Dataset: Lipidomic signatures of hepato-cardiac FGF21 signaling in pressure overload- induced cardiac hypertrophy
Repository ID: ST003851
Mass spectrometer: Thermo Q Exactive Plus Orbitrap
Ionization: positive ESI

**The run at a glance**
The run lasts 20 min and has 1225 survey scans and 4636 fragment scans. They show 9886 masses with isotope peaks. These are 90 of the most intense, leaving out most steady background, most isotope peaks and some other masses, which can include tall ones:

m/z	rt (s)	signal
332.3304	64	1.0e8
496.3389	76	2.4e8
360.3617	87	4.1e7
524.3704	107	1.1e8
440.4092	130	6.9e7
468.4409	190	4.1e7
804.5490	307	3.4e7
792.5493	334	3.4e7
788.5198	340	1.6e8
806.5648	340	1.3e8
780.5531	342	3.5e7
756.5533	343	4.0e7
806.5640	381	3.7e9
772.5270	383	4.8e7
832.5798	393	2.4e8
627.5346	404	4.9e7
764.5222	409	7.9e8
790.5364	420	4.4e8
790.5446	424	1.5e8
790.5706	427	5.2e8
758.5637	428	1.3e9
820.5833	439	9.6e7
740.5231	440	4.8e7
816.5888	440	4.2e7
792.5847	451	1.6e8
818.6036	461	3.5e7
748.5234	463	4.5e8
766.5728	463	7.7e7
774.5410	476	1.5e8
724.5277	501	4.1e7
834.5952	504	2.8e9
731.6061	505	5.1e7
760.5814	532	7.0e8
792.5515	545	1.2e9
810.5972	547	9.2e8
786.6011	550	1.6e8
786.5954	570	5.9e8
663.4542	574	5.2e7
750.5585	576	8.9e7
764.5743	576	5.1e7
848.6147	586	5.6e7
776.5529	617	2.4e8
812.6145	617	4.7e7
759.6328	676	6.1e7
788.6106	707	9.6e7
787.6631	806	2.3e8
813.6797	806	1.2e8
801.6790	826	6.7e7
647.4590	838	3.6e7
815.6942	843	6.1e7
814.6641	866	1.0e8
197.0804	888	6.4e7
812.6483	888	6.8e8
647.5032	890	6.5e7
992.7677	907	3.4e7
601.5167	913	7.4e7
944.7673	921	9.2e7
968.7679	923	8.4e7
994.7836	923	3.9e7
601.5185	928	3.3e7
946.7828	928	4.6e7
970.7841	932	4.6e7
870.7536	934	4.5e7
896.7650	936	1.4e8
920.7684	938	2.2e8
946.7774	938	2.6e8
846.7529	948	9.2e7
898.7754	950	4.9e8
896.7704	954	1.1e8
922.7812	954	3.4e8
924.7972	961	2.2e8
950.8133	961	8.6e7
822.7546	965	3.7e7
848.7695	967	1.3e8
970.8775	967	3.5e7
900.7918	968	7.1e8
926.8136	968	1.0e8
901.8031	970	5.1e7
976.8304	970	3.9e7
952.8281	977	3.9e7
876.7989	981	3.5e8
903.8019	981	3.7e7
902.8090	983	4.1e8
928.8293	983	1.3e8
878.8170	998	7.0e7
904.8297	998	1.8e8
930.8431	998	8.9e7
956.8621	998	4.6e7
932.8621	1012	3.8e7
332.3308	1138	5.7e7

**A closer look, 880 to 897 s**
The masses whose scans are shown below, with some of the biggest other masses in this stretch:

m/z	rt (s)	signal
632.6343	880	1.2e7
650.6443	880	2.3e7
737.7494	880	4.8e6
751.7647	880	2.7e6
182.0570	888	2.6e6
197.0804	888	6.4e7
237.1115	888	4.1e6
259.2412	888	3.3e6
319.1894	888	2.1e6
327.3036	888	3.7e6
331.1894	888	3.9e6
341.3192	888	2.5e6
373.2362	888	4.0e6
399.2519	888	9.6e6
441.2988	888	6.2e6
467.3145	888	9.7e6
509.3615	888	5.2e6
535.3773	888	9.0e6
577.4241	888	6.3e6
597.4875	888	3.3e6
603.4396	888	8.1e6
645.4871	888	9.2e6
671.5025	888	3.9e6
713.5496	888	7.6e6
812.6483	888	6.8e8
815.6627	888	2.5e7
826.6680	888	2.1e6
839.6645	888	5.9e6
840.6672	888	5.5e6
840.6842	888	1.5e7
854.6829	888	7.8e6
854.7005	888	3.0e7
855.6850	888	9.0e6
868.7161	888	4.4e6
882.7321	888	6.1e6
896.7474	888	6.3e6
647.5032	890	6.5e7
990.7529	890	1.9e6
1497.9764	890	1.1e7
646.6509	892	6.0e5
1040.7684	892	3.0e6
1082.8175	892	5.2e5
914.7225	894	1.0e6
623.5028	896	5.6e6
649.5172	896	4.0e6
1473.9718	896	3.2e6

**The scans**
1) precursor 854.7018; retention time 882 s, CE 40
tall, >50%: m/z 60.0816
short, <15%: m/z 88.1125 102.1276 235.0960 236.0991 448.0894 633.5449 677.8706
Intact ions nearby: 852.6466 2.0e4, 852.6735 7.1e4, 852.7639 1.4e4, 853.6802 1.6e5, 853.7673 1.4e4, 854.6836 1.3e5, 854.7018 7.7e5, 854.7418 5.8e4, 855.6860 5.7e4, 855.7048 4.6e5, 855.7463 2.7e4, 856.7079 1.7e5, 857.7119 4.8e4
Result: Low-mass fragments fit 88.1125 C5H14N+, 60.0816 C3H10N+.

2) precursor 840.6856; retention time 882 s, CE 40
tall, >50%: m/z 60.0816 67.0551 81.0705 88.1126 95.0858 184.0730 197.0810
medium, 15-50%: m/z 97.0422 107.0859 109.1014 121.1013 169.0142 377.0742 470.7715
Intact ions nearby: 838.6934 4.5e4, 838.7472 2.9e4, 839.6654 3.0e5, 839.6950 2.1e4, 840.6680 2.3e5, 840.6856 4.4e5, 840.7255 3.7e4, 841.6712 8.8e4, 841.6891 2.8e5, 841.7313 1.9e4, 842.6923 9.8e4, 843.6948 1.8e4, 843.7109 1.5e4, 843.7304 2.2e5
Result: Level 4: C49H95NO7P+.
Assigned peaks: m/z 60.0816 C3H10N+; m/z 67.0551 C5H7+; m/z 81.0705 C6H9+; m/z 88.1126 C5H14N+; m/z 95.0858 C7H11+; m/z 107.0859 C8H11+; m/z 109.1014 C8H13+; m/z 121.1013 C9H13+; m/z 184.0730 C5H15NO4P+; m/z 197.0810 C10H13O4+

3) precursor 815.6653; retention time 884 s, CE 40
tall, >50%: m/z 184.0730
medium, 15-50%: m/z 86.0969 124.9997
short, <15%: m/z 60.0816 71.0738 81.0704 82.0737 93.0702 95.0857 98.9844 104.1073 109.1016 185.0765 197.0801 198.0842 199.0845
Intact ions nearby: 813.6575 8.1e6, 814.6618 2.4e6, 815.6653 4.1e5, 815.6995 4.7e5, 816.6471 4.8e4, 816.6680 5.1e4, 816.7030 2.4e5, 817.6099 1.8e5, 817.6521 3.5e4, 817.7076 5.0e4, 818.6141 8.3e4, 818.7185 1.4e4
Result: A weak lead: PC O-38:3, C46H88NO7P, [M+NH4]+. The spectrum may be mixed.
Assigned peaks: m/z 60.0816 C3H10N+; m/z 86.0969 C5H12N+; m/z 124.9997 C2H6O4P+; m/z 184.0730 C5H15NO4P+

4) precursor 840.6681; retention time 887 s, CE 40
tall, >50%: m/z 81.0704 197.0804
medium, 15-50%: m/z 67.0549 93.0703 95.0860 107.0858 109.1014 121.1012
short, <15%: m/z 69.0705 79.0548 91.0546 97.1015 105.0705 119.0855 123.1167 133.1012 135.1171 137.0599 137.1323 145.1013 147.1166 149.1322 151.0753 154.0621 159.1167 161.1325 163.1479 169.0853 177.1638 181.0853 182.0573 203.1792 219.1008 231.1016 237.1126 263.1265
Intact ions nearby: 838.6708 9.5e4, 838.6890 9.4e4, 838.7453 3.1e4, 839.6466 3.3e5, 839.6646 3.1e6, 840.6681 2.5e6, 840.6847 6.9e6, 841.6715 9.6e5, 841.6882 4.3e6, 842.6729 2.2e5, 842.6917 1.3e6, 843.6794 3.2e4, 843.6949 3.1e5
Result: Low-mass fragments fit 163.1479 C12H19+, 161.1325 C12H17+, 149.1322 C11H17+, 147.1166 C11H15+, 135.1171 C10H15+, 133.1012 C10H13+, 123.1167 C9H15+, 121.1012 C9H13+, 119.0855 C9H11+, 109.1014 C8H13+, 107.0858 C8H11+, 105.0705 C8H9+, 95.0860 C7H11+, 93.0703 C7H9+, 91.0546 C7H7+, 81.0704 C6H9+, 79.0548 C6H7+, 69.0705 C5H9+, 67.0549 C5H7+. The spectrum may be mixed.

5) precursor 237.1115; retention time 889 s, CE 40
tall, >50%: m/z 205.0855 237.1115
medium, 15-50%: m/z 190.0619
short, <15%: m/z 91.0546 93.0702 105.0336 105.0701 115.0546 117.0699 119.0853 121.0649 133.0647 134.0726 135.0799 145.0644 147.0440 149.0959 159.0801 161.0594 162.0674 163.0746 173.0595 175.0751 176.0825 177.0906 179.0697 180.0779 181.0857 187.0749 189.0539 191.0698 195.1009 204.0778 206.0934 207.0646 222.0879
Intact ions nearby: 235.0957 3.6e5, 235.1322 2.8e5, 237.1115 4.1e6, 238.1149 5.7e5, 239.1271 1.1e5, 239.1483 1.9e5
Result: Ion formula C13H17O4+; adduct and structure open. Class: Benzopyrans.
Assigned peaks: m/z 91.0546 C7H7+ (loss of C6H10O4); m/z 105.0336 C7H5O+ (loss of C6H12O3); m/z 115.0546 C9H7+ (loss of C4H10O4); m/z 117.0699 C9H9+ (loss of C4H8O4); m/z 121.0649 C8H9O+ (loss of C5H8O3); m/z 133.0647 C9H9O+ (loss of C4H8O3); m/z 145.0644 C10H9O+ (loss of C3H8O3); m/z 149.0959 C10H13O+ (loss of C3H4O3); m/z 159.0801 C11H11O+ (loss of C2H6O3); m/z 161.0594 C10H9O2+ (loss of C3H8O2); m/z 173.0595 C11H9O2+; m/z 177.0906 C11H13O2+ (loss of C2H4O2); m/z 179.0697 C10H11O3+ (loss of C3H6O); m/z 187.0749 C12H11O2+; m/z 190.0619 C11H10O3+•; m/z 191.0698 C11H11O3+ (loss of C2H6O); m/z 195.1009 C11H15O3+ (loss of C2H2O); m/z 204.0778 C12H12O3+•; m/z 205.0855 C12H13O3+ (loss of CH4O); m/z 207.0646 C11H11O4+ (loss of C2H6); m/z 222.0879 C12H14O4+•; m/z 237.1115 C13H17O4+ precursor

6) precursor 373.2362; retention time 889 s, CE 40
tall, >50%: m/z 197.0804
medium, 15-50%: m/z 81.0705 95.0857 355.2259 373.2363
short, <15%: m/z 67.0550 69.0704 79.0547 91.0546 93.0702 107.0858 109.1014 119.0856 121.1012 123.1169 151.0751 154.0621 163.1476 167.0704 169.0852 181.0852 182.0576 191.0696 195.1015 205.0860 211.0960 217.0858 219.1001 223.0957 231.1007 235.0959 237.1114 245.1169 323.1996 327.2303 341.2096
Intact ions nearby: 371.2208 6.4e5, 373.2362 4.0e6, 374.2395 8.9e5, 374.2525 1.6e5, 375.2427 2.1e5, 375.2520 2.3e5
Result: Ion formula C23H33O4+; adduct and structure open.
Assigned peaks: m/z 67.0550 C5H7+; m/z 79.0547 C6H7+; m/z 81.0705 C6H9+; m/z 93.0702 C7H9+; m/z 95.0857 C7H11+; m/z 107.0858 C8H11+; m/z 109.1014 C8H13+; m/z 119.0856 C9H11+; m/z 121.1012 C9H13+; m/z 123.1169 C9H15+; m/z 151.0751 C9H11O2+; m/z 154.0621 C8H10O3+•; m/z 163.1476 C12H19+; m/z 167.0704 C9H11O3+; m/z 195.1015 C11H15O3+ (loss of C12H18O); m/z 197.0804 C10H13O4+ (loss of C13H20); m/z 205.0860 C12H13O3+ (loss of C11H20O); m/z 211.0960 C11H15O4+ (loss of C12H18); m/z 217.0858 C13H13O3+ (loss of C10H20O); m/z 235.0959 C13H15O4+ (loss of C10H18); m/z 237.1114 C13H17O4+ (loss of C10H16); m/z 323.1996 C22H27O2+; m/z 355.2259 C23H31O3+ (loss of H2O); m/z 373.2363 C23H33O4+ precursor
Chance of each structure for C23H32O4 [M+H]+: Metachromin T, COc1cc(OC)c2c(c1O)C=CC(C)(CCC1(C)CCC=C(C)C1C)O2 0.05; CC=C(CC1=C(C)C(=O)C(OC)=C(OC)C1=O)CC(C)(C)CC=C1CC1C 0.04; COC1=CC(=O)C(OC)=C(CC2(C)C(C)CCC3(C)C(C)=CCCC32)C1=O 0.03; not listed 0.88

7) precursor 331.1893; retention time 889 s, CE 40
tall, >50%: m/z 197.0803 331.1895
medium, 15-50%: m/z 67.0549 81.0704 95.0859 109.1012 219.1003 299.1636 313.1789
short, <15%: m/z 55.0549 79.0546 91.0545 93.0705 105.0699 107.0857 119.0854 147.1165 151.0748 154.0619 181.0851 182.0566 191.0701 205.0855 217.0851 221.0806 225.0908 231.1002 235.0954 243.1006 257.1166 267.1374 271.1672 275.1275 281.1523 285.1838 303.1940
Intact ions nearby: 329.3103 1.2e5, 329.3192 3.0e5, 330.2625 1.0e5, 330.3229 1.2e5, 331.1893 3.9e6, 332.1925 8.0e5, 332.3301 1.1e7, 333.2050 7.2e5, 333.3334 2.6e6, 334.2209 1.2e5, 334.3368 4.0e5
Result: Ion formula C20H27O4+; adduct and structure open.
Assigned peaks: m/z 55.0549 C4H7+; m/z 67.0549 C5H7+; m/z 79.0546 C6H7+; m/z 81.0704 C6H9+; m/z 91.0545 C7H7+; m/z 93.0705 C7H9+; m/z 95.0859 C7H11+; m/z 105.0699 C8H9+; m/z 107.0857 C8H11+; m/z 109.1012 C8H13+; m/z 119.0854 C9H11+; m/z 147.1165 C11H15+ (loss of C9H12O4); m/z 151.0748 C9H11O2+ (loss of C11H16O2); m/z 154.0619 C8H10O3+•; m/z 191.0701 C11H11O3+ (loss of C9H16O); m/z 197.0803 C10H13O4+ (loss of C10H14); m/z 205.0855 C12H13O3+ (loss of C8H14O); m/z 221.0806 C12H13O4+ (loss of C8H14); m/z 257.1166 C16H17O3+ (loss of C4H10O); m/z 267.1374 C18H19O2+; m/z 275.1275 C16H19O4+ (loss of C4H8); m/z 299.1636 C19H23O3+ (loss of CH4O); m/z 313.1789 C20H25O3+ (loss of H2O); m/z 331.1895 C20H27O4+ precursor

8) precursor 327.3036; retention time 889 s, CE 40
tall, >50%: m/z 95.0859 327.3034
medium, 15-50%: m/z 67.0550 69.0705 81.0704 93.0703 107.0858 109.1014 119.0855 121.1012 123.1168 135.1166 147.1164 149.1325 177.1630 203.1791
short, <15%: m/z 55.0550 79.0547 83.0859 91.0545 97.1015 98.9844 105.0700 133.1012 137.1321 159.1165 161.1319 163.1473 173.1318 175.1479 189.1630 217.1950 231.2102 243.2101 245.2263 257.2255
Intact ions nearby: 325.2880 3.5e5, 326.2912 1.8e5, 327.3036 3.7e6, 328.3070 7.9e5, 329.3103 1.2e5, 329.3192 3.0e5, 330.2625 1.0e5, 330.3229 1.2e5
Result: Ion formula C24H39+; adduct and structure open.
Assigned peaks: m/z 55.0550 C4H7+; m/z 67.0550 C5H7+; m/z 69.0705 C5H9+; m/z 79.0547 C6H7+; m/z 81.0704 C6H9+; m/z 83.0859 C6H11+; m/z 91.0545 C7H7+; m/z 93.0703 C7H9+; m/z 95.0859 C7H11+; m/z 97.1015 C7H13+; m/z 105.0700 C8H9+; m/z 107.0858 C8H11+; m/z 109.1014 C8H13+; m/z 119.0855 C9H11+; m/z 121.1012 C9H13+; m/z 123.1168 C9H15+; m/z 133.1012 C10H13+ (loss of C14H26); m/z 135.1166 C10H15+ (loss of C14H24); m/z 137.1321 C10H17+ (loss of C14H22); m/z 147.1164 C11H15+ (loss of C13H24); m/z 149.1325 C11H17+ (loss of C13H22); m/z 159.1165 C12H15+ (loss of C12H24); m/z 161.1319 C12H17+ (loss of C12H22); m/z 175.1479 C13H19+ (loss of C11H20); m/z 203.1791 C15H23+ (loss of C9H16); m/z 217.1950 C16H25+ (loss of C8H14); m/z 231.2102 C17H27+ (loss of C7H12); m/z 243.2101 C18H27+ (loss of C6H12); m/z 245.2263 C18H29+ (loss of C6H10); m/z 257.2255 C19H29+ (loss of C5H10); m/z 327.3034 C24H39+ precursor

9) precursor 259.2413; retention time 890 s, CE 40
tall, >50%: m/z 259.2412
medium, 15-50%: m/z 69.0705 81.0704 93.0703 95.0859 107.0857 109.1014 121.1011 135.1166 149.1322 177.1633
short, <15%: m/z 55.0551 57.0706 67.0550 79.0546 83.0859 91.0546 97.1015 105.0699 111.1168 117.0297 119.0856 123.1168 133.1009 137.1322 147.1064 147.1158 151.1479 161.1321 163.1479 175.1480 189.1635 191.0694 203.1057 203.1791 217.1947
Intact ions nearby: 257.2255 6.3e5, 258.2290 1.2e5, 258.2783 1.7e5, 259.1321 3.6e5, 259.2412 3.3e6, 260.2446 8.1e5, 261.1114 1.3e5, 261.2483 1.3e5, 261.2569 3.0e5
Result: Ion formula C19H31+; adduct and structure open.
Assigned peaks: m/z 55.0551 C4H7+; m/z 57.0706 C4H9+; m/z 67.0550 C5H7+ (loss of C14H24); m/z 69.0705 C5H9+ (loss of C14H22); m/z 79.0546 C6H7+ (loss of C13H24); m/z 81.0704 C6H9+ (loss of C13H22); m/z 83.0859 C6H11+ (loss of C13H20); m/z 91.0546 C7H7+ (loss of C12H24); m/z 93.0703 C7H9+ (loss of C12H22); m/z 95.0859 C7H11+ (loss of C12H20); m/z 97.1015 C7H13+ (loss of C12H18); m/z 105.0699 C8H9+ (loss of C11H22); m/z 107.0857 C8H11+ (loss of C11H20); m/z 109.1014 C8H13+ (loss of C11H18); m/z 111.1168 C8H15+ (loss of C11H16); m/z 119.0856 C9H11+ (loss of C10H20); m/z 121.1011 C9H13+ (loss of C10H18); m/z 123.1168 C9H15+ (loss of C10H16); m/z 133.1009 C10H13+ (loss of C9H18); m/z 135.1166 C10H15+ (loss of C9H16); m/z 137.1322 C10H17+ (loss of C9H14); m/z 149.1322 C11H17+ (loss of C8H14); m/z 151.1479 C11H19+ (loss of C8H12); m/z 161.1321 C12H17+ (loss of C7H14); m/z 163.1479 C12H19+ (loss of C7H12); m/z 175.1480 C13H19+ (loss of C6H12); m/z 177.1633 C13H21+ (loss of C6H10); m/z 189.1635 C14H21+ (loss of C5H10); m/z 203.1791 C15H23+ (loss of C4H8); m/z 217.1947 C16H25+ (loss of C3H6); m/z 259.2412 C19H31+ precursor

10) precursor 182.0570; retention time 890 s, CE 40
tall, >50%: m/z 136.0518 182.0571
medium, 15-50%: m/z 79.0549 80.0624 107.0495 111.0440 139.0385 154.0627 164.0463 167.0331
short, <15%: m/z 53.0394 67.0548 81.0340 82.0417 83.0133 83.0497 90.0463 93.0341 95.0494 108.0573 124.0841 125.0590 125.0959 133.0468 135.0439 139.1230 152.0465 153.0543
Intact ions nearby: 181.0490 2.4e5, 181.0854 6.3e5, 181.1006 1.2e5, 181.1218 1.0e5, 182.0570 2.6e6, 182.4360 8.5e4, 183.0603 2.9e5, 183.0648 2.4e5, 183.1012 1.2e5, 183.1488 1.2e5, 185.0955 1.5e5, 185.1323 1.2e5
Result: Ion C7H8N3O3+, likely [M+H]+ of C7H7N3O3; structure open.
Assigned peaks: m/z 53.0394 C4H5+ (loss of C3H3N3O3); m/z 67.0548 C5H7+ (loss of C2HN3O3); m/z 79.0549 C6H7+ (loss of CHN3O3); m/z 81.0340 C5H5O+ (loss of C2H3N3O2); m/z 83.0133 C4H3O2+ (loss of C3H5N3O); m/z 83.0497 C5H7O+ (loss of C2HN3O2); m/z 93.0341 C6H5O+ (loss of CH3N3O2); m/z 95.0494 C6H7O+ (loss of CHN3O2); m/z 111.0440 C6H7O2+ (loss of CHN3O); m/z 136.0518 C6H6N3O+ (loss of CH2O2); m/z 152.0465 C6H6N3O2+ (loss of CH2O); m/z 153.0543 C6H7N3O2+•; m/z 164.0463 C7H6N3O2+ (loss of H2O); m/z 167.0331 C6H5N3O3+•; m/z 182.0571 C7H8N3O3+ precursor

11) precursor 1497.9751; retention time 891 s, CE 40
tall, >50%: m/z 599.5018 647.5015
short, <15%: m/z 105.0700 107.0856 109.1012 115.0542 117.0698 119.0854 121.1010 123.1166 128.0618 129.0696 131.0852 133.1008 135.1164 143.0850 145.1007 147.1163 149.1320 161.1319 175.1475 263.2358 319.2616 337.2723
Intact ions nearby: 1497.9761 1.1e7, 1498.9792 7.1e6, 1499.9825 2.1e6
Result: Ion formula C85H143O17P2+; adduct and structure open. Much of the strong signal is not assigned to this ion.

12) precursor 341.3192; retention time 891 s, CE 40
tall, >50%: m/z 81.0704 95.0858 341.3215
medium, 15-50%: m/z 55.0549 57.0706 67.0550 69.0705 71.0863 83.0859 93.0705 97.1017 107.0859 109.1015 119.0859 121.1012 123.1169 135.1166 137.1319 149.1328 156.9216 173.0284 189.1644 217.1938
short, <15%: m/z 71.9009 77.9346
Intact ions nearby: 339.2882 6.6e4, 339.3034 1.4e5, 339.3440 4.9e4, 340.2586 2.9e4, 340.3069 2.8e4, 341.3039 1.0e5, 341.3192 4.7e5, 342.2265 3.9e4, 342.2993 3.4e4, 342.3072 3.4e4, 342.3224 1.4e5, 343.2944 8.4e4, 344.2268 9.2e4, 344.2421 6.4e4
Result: Ion formula C25H41+; adduct and structure open. A better scan would help confirm this.
Assigned peaks: m/z 55.0549 C4H7+; m/z 57.0706 C4H9+; m/z 67.0550 C5H7+; m/z 69.0705 C5H9+; m/z 71.0863 C5H11+; m/z 81.0704 C6H9+; m/z 83.0859 C6H11+; m/z 93.0705 C7H9+; m/z 95.0858 C7H11+; m/z 97.1017 C7H13+; m/z 107.0859 C8H11+; m/z 109.1015 C8H13+; m/z 119.0859 C9H11+; m/z 121.1012 C9H13+; m/z 123.1169 C9H15+; m/z 135.1166 C10H15+; m/z 137.1319 C10H17+; m/z 149.1328 C11H17+ (loss of C14H24); m/z 189.1644 C14H21+ (loss of C11H20); m/z 341.3215 C25H41+ precursor

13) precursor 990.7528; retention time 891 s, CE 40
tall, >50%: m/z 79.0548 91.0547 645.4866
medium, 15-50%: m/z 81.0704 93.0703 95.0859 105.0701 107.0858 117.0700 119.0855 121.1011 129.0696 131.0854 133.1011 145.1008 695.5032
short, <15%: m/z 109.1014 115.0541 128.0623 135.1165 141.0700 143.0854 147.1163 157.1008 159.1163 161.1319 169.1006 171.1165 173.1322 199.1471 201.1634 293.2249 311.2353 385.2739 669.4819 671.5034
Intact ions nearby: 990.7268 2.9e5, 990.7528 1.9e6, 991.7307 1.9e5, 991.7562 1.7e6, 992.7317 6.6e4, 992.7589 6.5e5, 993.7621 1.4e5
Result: Ion C65H100NO6+, likely [M+NH4]+ of C65H96O6; structure open.
Assigned peaks: m/z 79.0548 C6H7+; m/z 81.0704 C6H9+; m/z 91.0547 C7H7+; m/z 93.0703 C7H9+; m/z 95.0859 C7H11+; m/z 105.0701 C8H9+; m/z 107.0858 C8H11+; m/z 109.1014 C8H13+; m/z 115.0541 C9H7+; m/z 117.0700 C9H9+; m/z 119.0855 C9H11+; m/z 121.1011 C9H13+; m/z 129.0696 C10H9+; m/z 131.0854 C10H11+; m/z 133.1011 C10H13+; m/z 135.1165 C10H15+; m/z 141.0700 C11H9+; m/z 143.0854 C11H11+; m/z 145.1008 C11H13+; m/z 147.1163 C11H15+; m/z 157.1008 C12H13+; m/z 159.1163 C12H15+; m/z 169.1006 C13H13+; m/z 171.1165 C13H15+; m/z 173.1322 C13H17+; m/z 201.1634 C15H21+; m/z 385.2739 C25H37O3+; m/z 645.4866 C43H65O4+; m/z 671.5034 C45H67O4+; m/z 695.5032 C47H67O4+

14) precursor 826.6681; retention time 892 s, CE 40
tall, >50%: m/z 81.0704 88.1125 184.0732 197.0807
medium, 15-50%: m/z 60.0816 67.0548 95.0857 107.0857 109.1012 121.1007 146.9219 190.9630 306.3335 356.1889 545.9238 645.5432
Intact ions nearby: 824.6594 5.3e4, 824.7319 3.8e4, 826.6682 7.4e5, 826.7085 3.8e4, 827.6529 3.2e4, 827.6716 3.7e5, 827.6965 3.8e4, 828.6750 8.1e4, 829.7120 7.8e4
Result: Level 3: PC O-40:3 | C48H92NO7P | [M+H]+. Sum composition; the individual chains are not resolved.
Assigned peaks: m/z 60.0816 C3H10N+; m/z 67.0548 C5H7+; m/z 81.0704 C6H9+; m/z 88.1125 C5H14N+; m/z 95.0857 C7H11+; m/z 107.0857 C8H11+; m/z 109.1012 C8H13+; m/z 121.1007 C9H13+; m/z 184.0732 C5H15NO4P+; m/z 190.9630 C4H2NO6P+•; m/z 197.0807 C10H13O4+

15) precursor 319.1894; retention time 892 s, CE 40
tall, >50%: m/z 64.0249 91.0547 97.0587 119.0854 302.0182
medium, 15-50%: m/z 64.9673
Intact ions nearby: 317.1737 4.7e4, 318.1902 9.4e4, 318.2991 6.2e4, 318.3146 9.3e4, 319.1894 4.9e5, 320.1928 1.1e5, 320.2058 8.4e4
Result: Tentative composition C19H27O4+.

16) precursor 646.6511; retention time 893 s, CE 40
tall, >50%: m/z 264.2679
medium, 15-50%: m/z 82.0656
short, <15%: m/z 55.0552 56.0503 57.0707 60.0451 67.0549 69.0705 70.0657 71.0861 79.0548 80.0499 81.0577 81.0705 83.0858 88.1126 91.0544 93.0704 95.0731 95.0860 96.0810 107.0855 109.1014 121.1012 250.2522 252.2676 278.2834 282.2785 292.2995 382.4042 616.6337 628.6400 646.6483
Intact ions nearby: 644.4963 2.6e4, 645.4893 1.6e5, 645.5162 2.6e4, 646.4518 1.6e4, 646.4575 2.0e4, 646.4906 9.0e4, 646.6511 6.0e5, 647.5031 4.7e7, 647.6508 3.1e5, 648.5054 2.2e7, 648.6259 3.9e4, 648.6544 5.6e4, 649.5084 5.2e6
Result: [M+H-H2O]+ of Cer 18:1;O2/25:0, C43H85NO3 (rule-based lipid annotation). Double-bond positions are not determined.
Assigned peaks: m/z 67.0549 C5H7+; m/z 79.0548 C6H7+; m/z 82.0656 C5H8N+; m/z 264.2679 C18H34N+; m/z 278.2834 C19H36N+; m/z 282.2785 C18H36NO+; m/z 646.6483 C43H84NO2+ precursor

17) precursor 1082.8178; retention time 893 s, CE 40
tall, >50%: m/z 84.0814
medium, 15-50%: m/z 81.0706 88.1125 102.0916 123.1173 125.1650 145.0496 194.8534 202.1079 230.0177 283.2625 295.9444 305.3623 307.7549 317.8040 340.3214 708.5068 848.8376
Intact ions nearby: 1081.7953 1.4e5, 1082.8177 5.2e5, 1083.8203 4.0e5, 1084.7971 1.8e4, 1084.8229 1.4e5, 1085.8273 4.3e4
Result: Low-mass fragments fit 123.1173 C9H15+, 88.1125 C5H14N+, 84.0814 C5H10N+, 81.0706 C6H9+. Often a marker: 84.0814 (lysine or pipecolate immonium); isomers are possible.

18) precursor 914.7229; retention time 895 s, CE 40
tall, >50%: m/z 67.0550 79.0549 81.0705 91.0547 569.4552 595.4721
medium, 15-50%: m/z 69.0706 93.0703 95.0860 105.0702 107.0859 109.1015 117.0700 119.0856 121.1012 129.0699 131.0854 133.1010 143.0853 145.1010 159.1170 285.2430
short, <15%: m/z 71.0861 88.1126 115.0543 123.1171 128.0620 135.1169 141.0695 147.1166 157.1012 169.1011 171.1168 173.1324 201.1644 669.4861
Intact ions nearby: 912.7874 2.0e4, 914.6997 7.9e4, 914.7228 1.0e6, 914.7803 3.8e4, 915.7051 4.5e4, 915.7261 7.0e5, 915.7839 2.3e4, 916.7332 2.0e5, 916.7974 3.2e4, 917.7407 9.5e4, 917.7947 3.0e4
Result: [M+NH4]+ of TG 56:11, C59H92O6 (rule-based lipid annotation). Only the total of carbons and double bonds is known.
Assigned peaks: m/z 67.0550 C5H7+; m/z 69.0706 C5H9+; m/z 71.0861 C5H11+; m/z 79.0549 C6H7+; m/z 81.0705 C6H9+; m/z 88.1126 C5H14N+; m/z 91.0547 C7H7+; m/z 93.0703 C7H9+; m/z 95.0860 C7H11+; m/z 105.0702 C8H9+; m/z 107.0859 C8H11+; m/z 109.1015 C8H13+; m/z 115.0543 C9H7+; m/z 117.0700 C9H9+; m/z 119.0856 C9H11+; m/z 121.1012 C9H13+; m/z 123.1171 C9H15+; m/z 129.0699 C10H9+; m/z 131.0854 C10H11+; m/z 133.1010 C10H13+; m/z 135.1169 C10H15+; m/z 141.0695 C11H9+; m/z 143.0853 C11H11+; m/z 145.1010 C11H13+; m/z 147.1166 C11H15+; m/z 157.1012 C12H13+; m/z 159.1170 C12H15+; m/z 169.1011 C13H13+; m/z 171.1168 C13H15+; m/z 173.1324 C13H17+; m/z 201.1644 C15H21+; m/z 285.2430 C17H33O3+; m/z 569.4552 C37H61O4+; m/z 595.4721 C39H63O4+; m/z 669.4861 C45H65O4+

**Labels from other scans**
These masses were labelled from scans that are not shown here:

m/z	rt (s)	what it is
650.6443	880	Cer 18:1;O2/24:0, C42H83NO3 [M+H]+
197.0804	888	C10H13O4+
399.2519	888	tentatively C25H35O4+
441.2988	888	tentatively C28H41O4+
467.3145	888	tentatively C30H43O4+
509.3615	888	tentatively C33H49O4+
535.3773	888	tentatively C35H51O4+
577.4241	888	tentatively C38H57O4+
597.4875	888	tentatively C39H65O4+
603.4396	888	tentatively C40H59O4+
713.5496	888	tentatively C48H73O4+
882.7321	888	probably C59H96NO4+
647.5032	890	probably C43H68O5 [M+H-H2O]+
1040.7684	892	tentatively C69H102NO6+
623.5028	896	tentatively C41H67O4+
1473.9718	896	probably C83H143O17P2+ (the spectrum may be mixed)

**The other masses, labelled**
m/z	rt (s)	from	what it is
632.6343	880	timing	probably [M+H-H2O]+ of the molecule that gives 650.6443 (Cer 18:1;O2/24:0)
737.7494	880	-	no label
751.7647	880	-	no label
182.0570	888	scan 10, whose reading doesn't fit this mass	no label
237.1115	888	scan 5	C13H17O4+
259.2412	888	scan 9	C19H31+
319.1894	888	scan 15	tentatively C19H27O4+
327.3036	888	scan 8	C24H39+
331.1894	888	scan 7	C20H27O4+
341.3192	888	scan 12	probably C25H41+
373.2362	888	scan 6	C23H33O4+
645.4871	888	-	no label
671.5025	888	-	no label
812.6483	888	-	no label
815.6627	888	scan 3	tentatively PC O-38:3, C46H88NO7P [M+NH4]+ (the spectrum may be mixed)
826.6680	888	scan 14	PC O-40:3, C48H92NO7P [M+H]+
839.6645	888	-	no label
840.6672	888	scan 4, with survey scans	probably an isotope peak of 839.6645
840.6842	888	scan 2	C49H95NO7P+
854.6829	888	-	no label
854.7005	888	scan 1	no label
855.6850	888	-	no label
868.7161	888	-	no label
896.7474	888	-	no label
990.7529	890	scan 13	probably C65H96O6 [M+NH4]+
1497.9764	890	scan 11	probably C85H143O17P2+ (the spectrum may be mixed)
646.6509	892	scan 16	Cer 18:1;O2/25:0, C43H85NO3 [M+H-H2O]+
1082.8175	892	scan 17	no label
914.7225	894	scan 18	TG 56:11, C59H92O6 [M+NH4]+
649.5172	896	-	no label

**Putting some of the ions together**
- At 880 s, 2 masses probably come from one molecule, Cer 18:1;O2/24:0 (C42H83NO3): 650.6443 [M+H]+ and 632.6343 [M+H-H2O]+.